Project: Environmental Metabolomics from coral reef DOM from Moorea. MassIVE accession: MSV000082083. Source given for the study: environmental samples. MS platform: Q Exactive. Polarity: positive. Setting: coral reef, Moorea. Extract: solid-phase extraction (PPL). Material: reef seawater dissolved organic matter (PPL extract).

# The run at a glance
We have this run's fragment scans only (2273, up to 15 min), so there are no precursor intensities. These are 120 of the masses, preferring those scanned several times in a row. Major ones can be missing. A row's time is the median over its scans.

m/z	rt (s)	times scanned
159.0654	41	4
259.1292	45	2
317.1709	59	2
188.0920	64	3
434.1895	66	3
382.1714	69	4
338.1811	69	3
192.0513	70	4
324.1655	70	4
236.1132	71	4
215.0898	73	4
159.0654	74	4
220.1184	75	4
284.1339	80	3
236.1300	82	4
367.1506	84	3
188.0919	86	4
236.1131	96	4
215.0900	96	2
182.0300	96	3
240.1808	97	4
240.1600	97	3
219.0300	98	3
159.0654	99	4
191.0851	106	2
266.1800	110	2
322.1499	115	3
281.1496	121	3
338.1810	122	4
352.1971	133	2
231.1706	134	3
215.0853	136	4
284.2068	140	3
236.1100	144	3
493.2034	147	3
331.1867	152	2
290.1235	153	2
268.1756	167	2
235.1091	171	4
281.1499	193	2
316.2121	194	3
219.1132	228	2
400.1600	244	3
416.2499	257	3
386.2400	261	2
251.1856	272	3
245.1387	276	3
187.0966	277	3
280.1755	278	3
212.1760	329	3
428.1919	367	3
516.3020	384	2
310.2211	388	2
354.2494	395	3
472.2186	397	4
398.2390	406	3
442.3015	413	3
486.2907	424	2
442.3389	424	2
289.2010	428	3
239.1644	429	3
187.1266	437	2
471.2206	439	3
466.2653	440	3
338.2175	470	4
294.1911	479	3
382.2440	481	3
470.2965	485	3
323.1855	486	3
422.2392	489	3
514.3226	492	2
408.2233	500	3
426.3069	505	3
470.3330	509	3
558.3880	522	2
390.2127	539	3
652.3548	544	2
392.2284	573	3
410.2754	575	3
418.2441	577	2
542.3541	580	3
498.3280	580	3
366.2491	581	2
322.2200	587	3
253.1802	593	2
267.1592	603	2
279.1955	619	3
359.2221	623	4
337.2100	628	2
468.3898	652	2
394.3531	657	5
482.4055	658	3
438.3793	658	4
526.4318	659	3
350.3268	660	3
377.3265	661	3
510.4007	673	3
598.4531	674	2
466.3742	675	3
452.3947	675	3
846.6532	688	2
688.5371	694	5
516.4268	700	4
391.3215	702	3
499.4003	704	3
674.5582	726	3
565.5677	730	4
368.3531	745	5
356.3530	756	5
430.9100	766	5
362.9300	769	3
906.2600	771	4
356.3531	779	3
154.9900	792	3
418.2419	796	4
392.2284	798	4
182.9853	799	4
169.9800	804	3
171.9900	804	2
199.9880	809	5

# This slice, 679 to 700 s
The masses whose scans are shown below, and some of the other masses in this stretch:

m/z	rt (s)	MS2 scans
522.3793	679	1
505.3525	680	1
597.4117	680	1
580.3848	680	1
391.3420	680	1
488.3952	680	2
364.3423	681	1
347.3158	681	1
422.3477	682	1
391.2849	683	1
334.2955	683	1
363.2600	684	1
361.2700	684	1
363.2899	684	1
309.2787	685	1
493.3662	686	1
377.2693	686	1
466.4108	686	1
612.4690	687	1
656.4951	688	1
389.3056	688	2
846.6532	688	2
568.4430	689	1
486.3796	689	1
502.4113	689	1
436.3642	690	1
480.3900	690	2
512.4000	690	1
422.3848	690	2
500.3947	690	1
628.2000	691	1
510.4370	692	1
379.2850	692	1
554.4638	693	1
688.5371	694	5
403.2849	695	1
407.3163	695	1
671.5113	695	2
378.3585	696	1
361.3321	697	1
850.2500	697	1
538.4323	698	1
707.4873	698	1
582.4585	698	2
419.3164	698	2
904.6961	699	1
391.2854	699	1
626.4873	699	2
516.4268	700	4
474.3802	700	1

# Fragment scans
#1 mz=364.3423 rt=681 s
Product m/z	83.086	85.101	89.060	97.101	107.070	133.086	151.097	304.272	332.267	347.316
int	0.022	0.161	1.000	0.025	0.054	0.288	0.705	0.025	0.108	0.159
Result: [M+NH4]+ of C20H42O4; a weak lead is 2-[2-(2-tetradecoxyethoxy)ethoxy]ethanol, CCCCCCCCCCCCCCOCCOCCOCCO or something close to it. (p = 0.61) Class: Organooxygen compounds.

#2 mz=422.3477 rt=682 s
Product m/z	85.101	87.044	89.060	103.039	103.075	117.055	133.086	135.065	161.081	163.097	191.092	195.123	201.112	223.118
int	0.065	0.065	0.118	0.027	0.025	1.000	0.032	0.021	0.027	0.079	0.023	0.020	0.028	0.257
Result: [M+NH4]+ of C22H44O6; a weak lead is methyl 2-[2-[2-(2-tridecoxyethoxy)ethoxy]ethoxy]acetate, CCCCCCCCCCCCCOCCOCCOCCOCC(=O)OC or something close to it. (p = 0.62) Class: Carboxylic acids and derivatives.

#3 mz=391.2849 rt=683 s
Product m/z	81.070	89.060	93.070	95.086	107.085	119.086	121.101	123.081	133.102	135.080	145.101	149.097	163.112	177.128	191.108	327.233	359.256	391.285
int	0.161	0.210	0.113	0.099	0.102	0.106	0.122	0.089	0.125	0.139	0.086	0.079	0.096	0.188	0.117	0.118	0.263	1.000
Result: Composition C24H39O4+; not identified further. (p = 0.96)

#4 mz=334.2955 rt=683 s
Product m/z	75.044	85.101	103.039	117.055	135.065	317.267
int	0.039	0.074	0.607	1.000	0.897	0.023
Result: Ion C18H40NO4+, likely [M+NH4]+ of C18H36O4; structure open. (p = 0.96).
Candidates for C18H36O4 [M+NH4]+, with the chance of each:
- 42% methyl 2-(2-tridecoxyethoxy)acetate, CCCCCCCCCCCCCOCCOCC(=O)OC
- 58% not listed

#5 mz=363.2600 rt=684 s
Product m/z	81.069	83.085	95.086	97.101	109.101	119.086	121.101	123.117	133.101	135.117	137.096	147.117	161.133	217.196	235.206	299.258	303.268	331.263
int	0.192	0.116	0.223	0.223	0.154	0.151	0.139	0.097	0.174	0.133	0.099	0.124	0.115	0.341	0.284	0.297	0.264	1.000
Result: Low-mass fragments fit 133.101 C10H13+, 119.086 C9H11+, 109.101 C8H13+, 97.101 C7H13+, 95.086 C7H11+.

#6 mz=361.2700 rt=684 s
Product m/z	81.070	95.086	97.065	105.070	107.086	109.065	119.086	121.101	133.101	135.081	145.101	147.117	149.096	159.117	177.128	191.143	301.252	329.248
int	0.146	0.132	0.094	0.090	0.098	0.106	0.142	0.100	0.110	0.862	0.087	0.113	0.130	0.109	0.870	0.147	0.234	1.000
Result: Low-mass fragments fit 149.096 C10H13O+, 135.081 C9H11O+, 119.086 C9H11+, 95.086 C7H11+, 81.070 C6H9+.

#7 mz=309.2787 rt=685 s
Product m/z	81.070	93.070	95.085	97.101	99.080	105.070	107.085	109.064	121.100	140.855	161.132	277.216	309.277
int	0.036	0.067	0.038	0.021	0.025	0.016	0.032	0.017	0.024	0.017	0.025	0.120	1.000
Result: Low-mass fragments fit 99.080 C6H11O+, 97.101 C7H13+, 95.085 C7H11+, 93.070 C7H9+, 81.070 C6H9+.

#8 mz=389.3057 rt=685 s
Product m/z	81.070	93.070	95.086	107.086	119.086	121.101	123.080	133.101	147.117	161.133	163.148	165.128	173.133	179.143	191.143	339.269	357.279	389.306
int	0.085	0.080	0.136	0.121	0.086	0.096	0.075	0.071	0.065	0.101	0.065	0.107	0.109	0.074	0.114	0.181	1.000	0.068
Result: Composition C25H41O3+; not identified further. (p = 1.00)

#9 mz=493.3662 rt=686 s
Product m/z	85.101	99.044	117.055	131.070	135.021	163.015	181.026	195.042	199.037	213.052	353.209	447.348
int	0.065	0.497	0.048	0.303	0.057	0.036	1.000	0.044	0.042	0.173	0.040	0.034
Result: Tentative formulas, best first: C26H54O6P+ 0.79. The first would be C26H53O6P as [M+H]+. Low-mass fragments fit 131.070 C6H11O3+, 99.044 C5H7O2+, 85.101 C6H13+.

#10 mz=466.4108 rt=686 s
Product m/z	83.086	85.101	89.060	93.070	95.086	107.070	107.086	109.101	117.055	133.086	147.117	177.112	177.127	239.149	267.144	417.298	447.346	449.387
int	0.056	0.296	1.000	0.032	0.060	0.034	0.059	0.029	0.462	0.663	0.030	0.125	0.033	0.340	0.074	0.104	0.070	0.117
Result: [M+NH4]+ of C25H52O6; a weak lead is CCCCCCCCCCCCCCCOCCOCCOCCOCCOCCO or something close to it. (p = 0.52).
Candidates for C25H52O6 [M+NH4]+, with the chance of each:
- 27% CCCCCCCCCCCCCCCOCCOCCOCCOCCOCCO
- 73% not listed

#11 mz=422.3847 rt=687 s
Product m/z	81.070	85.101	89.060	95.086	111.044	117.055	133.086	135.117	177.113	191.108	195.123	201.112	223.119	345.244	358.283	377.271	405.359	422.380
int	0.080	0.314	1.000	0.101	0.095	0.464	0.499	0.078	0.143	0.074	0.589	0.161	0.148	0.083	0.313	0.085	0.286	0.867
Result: Mass differences fit NH3 to 405.359. Low-mass fragments fit 133.086 C6H13O3+, 117.055 C5H9O3+, 95.086 C7H11+, 89.060 C4H9O2+, 85.101 C6H13+. Commonly read as 133.086 (polyethylene glycol unit), 89.060 (polyethylene glycol unit), though other structures fit.

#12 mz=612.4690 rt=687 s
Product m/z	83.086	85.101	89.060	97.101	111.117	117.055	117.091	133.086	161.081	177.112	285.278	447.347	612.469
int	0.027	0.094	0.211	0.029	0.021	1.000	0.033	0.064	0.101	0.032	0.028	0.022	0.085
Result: Ion C31H66NO10+, likely [M+NH4]+ of C31H62O10; structure open. (p = 0.99). Class: Carboxylic acids and derivatives.
Candidates for C31H62O10 [M+NH4]+, with the chance of each:
- 20% CCCCCCCCCCCCCCOCCOCCOCCOCCOCCOCCOCCOCC(=O)OC (in silico)
- 80% not listed

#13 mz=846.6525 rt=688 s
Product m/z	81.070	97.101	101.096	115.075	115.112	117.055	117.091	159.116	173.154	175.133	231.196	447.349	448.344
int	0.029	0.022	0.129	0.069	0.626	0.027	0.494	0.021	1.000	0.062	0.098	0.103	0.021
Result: Ion C43H92NO14+, likely [M+NH4]+ of C43H88O14; structure open. (p = 0.84).
Candidates for C43H88O14 [M+NH4]+, with the chance of each:
- 17% CCCCOCC(C)OCC(C)OCC(C)OCC(C)OCC(C)OCC(C)OCC(C)OCC(C)OCC(C)OCC(C)OCC(C)OCC(C)OCC(C)O (in silico)
- 9% CCCCOC(C)COC(C)COC(C)COC(C)COC(C)COC(C)COC(C)COC(C)COC(C)COC(C)COC(C)COC(C)COC(C)CO
- 74% not listed

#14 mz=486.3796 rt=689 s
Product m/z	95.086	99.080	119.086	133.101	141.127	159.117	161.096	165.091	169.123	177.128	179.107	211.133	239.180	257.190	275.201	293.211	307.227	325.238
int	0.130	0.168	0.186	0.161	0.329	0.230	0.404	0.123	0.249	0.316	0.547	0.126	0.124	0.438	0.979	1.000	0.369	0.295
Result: Ion C27H52NO6+, likely [M+NH4]+ of C27H48O6; structure open. A better scan would help confirm this. (p = 0.92)

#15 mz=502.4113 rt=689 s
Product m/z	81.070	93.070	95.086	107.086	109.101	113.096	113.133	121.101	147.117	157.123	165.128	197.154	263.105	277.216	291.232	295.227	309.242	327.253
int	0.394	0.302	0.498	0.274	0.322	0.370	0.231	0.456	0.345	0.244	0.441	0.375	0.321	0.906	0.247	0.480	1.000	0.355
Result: Ion C28H56NO6+, likely [M+NH4]+ of C28H52O6; structure open. A better scan would help confirm this. (p = 0.88)

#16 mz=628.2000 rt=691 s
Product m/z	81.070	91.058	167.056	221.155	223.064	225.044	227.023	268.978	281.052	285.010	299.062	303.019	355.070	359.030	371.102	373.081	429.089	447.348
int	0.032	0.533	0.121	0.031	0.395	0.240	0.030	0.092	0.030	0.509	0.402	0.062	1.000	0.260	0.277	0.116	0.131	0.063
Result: Likely siloxane background ion. (p = 0.95)

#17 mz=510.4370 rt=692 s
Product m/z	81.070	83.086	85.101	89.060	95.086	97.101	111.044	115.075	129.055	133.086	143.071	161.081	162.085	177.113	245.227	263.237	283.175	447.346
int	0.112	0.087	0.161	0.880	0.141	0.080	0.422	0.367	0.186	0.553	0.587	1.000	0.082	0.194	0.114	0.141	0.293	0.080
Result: [M+NH4]+ of C27H56O7; a weak lead is CCCCCCCCCCCCCCCOCCOCCOCCOCCOCCOCCO or something close to it. (p = 0.51).
Candidates for C27H56O7 [M+NH4]+, with the chance of each:
- 27% CCCCCCCCCCCCCCCOCCOCCOCCOCCOCCOCCO
- 73% not listed

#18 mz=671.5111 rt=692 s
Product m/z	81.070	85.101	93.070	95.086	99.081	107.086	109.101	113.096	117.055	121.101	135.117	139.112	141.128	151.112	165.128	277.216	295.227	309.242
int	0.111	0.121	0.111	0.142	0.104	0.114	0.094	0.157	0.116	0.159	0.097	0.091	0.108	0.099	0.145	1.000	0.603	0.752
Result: Tentative formulas, best first: C38H71O9+ 0.60. The first would be C38H70O9 as [M+H]+. Low-mass fragments fit 121.101 C9H13+, 117.055 C5H9O3+, 113.096 C7H13O+, 95.086 C7H11+, 85.101 C6H13+.

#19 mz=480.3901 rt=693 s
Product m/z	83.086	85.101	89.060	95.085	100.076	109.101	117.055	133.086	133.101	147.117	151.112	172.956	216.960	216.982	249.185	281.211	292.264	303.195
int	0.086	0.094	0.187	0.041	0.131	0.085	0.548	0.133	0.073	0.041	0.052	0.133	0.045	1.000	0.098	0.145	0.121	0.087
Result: Composition C25H54NO7+; not identified further. A better scan would help confirm this. Some main peaks are unassigned, so the spectrum may be mixed.

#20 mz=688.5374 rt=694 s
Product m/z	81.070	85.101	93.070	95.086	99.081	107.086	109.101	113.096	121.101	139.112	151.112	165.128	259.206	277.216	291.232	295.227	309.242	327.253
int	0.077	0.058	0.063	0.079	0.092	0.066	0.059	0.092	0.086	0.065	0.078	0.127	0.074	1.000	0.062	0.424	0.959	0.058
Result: Tentative formulas, best first: C38H74NO9+ 0.78. The first would be C38H73NO9 as [M+H]+. Low-mass fragments fit 165.128 C11H17O+, 121.101 C9H13+, 113.096 C7H13O+, 99.081 C6H11O+, 95.086 C7H11+.

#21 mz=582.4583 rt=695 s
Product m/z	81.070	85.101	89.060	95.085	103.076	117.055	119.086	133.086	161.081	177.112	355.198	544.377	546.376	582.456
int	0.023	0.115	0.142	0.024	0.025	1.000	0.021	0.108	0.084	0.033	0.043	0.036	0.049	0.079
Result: Likely CCCCCCCCCCCCCCCOCCOCCOCCOCCOCCOCCOCC(=O)OC or a close isomer (C30H60O9, [M+NH4]+). (p = 0.71) Class: Carboxylic acids and derivatives.

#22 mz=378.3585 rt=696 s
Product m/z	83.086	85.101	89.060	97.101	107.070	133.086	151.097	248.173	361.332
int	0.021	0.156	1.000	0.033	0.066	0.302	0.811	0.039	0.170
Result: [M+NH4]+ of C21H44O4; a weak lead is 2-[2-(2-pentadecoxyethoxy)ethoxy]ethanol, CCCCCCCCCCCCCCCOCCOCCOCCO or something close to it. (p = 0.66) Class: Organooxygen compounds.

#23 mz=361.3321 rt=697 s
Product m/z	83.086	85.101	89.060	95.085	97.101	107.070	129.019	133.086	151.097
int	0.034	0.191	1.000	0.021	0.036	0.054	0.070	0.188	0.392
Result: Appears at about the same time as scan 22, and together they fit one molecule, C21H44O4, as [M+NH4]+ there and [M+H]+ here. Likely 2-[2-(2-pentadecoxyethoxy)ethoxy]ethanol, CCCCCCCCCCCCCCCOCCOCCOCCO or a close isomer (C21H44O4, [M+H]+). (p = 0.74)

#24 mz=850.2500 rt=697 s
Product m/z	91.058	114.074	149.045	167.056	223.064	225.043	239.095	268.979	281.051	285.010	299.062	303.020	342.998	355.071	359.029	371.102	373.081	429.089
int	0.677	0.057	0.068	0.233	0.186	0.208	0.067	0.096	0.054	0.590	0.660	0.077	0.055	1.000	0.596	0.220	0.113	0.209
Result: Likely siloxane background ion. (p = 0.95)

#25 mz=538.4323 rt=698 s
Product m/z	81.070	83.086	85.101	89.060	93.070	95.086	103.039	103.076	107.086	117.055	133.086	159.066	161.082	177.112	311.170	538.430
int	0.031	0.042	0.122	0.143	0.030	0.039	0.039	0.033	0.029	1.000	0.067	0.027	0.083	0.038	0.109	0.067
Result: [M+NH4]+ of C28H56O8; a weak lead is CCCCCCCCCCCCCCCOCCOCCOCCOCCOCCOCC(=O)OC or something close to it. (p = 0.52). Class: Carboxylic acids and derivatives.
Candidates for C28H56O8 [M+NH4]+, with the chance of each:
- 39% CCCCCCCCCCCCCCCOCCOCCOCCOCCOCCOCC(=O)OC
- 61% not listed

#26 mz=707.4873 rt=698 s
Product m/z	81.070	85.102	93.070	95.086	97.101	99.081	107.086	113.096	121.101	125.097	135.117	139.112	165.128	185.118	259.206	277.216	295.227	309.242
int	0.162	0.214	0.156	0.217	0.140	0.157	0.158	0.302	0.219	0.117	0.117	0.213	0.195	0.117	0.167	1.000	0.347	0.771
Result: Tentative formulas, best first: C37H72O10P+ 0.70; C44H67O7+ 0.12; C39H72KO8+ 0.09. The first would be C37H71O10P as [M+H]+. Low-mass fragments fit 139.112 C9H15O+, 121.101 C9H13+, 113.096 C7H13O+, 95.086 C7H11+, 85.102 C6H13+.

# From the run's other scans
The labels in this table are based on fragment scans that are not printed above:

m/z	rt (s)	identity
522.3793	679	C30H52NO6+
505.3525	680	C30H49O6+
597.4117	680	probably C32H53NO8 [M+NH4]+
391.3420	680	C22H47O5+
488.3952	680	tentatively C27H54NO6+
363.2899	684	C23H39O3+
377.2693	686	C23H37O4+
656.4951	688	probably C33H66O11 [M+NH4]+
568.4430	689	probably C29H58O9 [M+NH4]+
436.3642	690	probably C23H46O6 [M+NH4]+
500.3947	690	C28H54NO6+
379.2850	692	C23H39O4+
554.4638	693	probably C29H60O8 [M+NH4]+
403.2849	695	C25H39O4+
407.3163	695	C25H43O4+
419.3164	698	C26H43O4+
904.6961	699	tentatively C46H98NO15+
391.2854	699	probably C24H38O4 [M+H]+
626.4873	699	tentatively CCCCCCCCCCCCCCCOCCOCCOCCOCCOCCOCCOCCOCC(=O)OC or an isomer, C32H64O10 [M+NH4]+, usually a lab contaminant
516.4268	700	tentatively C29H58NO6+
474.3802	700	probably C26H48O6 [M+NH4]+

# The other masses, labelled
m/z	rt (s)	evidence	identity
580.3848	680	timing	probably [M+H]+ of the molecule that gives 597.4117 (C32H53NO8)
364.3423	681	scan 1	tentatively 2-[2-(2-tetradecoxyethoxy)ethoxy]ethanol or an isomer, C20H42O4 [M+NH4]+, usually a lab contaminant
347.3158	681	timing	probably [M+H]+ of the molecule that gives 364.3423 (tentatively 2-[2-(2-tetradecoxyethoxy)ethoxy]ethanol or an isomer), usually a lab contaminant
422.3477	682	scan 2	tentatively methyl 2-[2-[2-(2-tridecoxyethoxy)ethoxy]ethoxy]acetate or an isomer, C22H44O6 [M+NH4]+, usually a lab contaminant
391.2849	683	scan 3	C24H39O4+
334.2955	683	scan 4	probably C18H36O4 [M+NH4]+, in a PEG-type series, so probably a contaminant
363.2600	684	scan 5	unlabelled
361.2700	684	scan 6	unlabelled
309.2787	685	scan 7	unlabelled
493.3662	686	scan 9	unlabelled
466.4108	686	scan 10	tentatively CCCCCCCCCCCCCCCOCCOCCOCCOCCOCCO or an isomer, C25H52O6 [M+NH4]+, usually a lab contaminant
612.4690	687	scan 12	probably C31H62O10 [M+NH4]+
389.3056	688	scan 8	C25H41O3+
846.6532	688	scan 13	probably C43H88O14 [M+NH4]+
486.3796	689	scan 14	probably C27H48O6 [M+NH4]+
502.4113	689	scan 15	probably C28H52O6 [M+NH4]+
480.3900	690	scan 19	probably C25H54NO7+ (the spectrum may be mixed)
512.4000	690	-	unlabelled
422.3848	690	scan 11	unlabelled
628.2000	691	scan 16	probably a siloxane background ion
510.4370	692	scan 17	tentatively CCCCCCCCCCCCCCCOCCOCCOCCOCCOCCOCCO or an isomer, C27H56O7 [M+NH4]+, usually a lab contaminant
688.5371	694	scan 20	unlabelled
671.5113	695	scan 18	unlabelled
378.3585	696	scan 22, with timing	probably [M+NH4]+ of the molecule that gives 361.3321 (likely 2-[2-(2-pentadecoxyethoxy)ethoxy]ethanol or an isomer), usually a lab contaminant
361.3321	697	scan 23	likely 2-[2-(2-pentadecoxyethoxy)ethoxy]ethanol or an isomer, C21H44O4 [M+H]+, usually a lab contaminant
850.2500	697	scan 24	probably a siloxane background ion
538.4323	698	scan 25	tentatively CCCCCCCCCCCCCCCOCCOCCOCCOCCOCCOCC(=O)OC or an isomer, C28H56O8 [M+NH4]+, usually a lab contaminant
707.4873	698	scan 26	unlabelled
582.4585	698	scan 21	likely CCCCCCCCCCCCCCCOCCOCCOCCOCCOCCOCCOCC(=O)OC or an isomer, C30H60O9 [M+NH4]+, usually a lab contaminant

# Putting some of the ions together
- At 680 s, 2 masses probably come from one molecule, C32H53NO8: 597.4117 [M+NH4]+ and 580.3848 [M+H]+.
- At 681 s, 2 masses probably come from one molecule, tentatively 2-[2-(2-tetradecoxyethoxy)ethoxy]ethanol or an isomer (C20H42O4), usually a lab contaminant: 364.3423 [M+NH4]+ and 347.3158 [M+H]+.
- At 697 s, 2 masses probably come from one molecule, likely 2-[2-(2-pentadecoxyethoxy)ethoxy]ethanol or an isomer (C21H44O4), usually a lab contaminant: 361.3321 [M+H]+ and 378.3585 [M+NH4]+.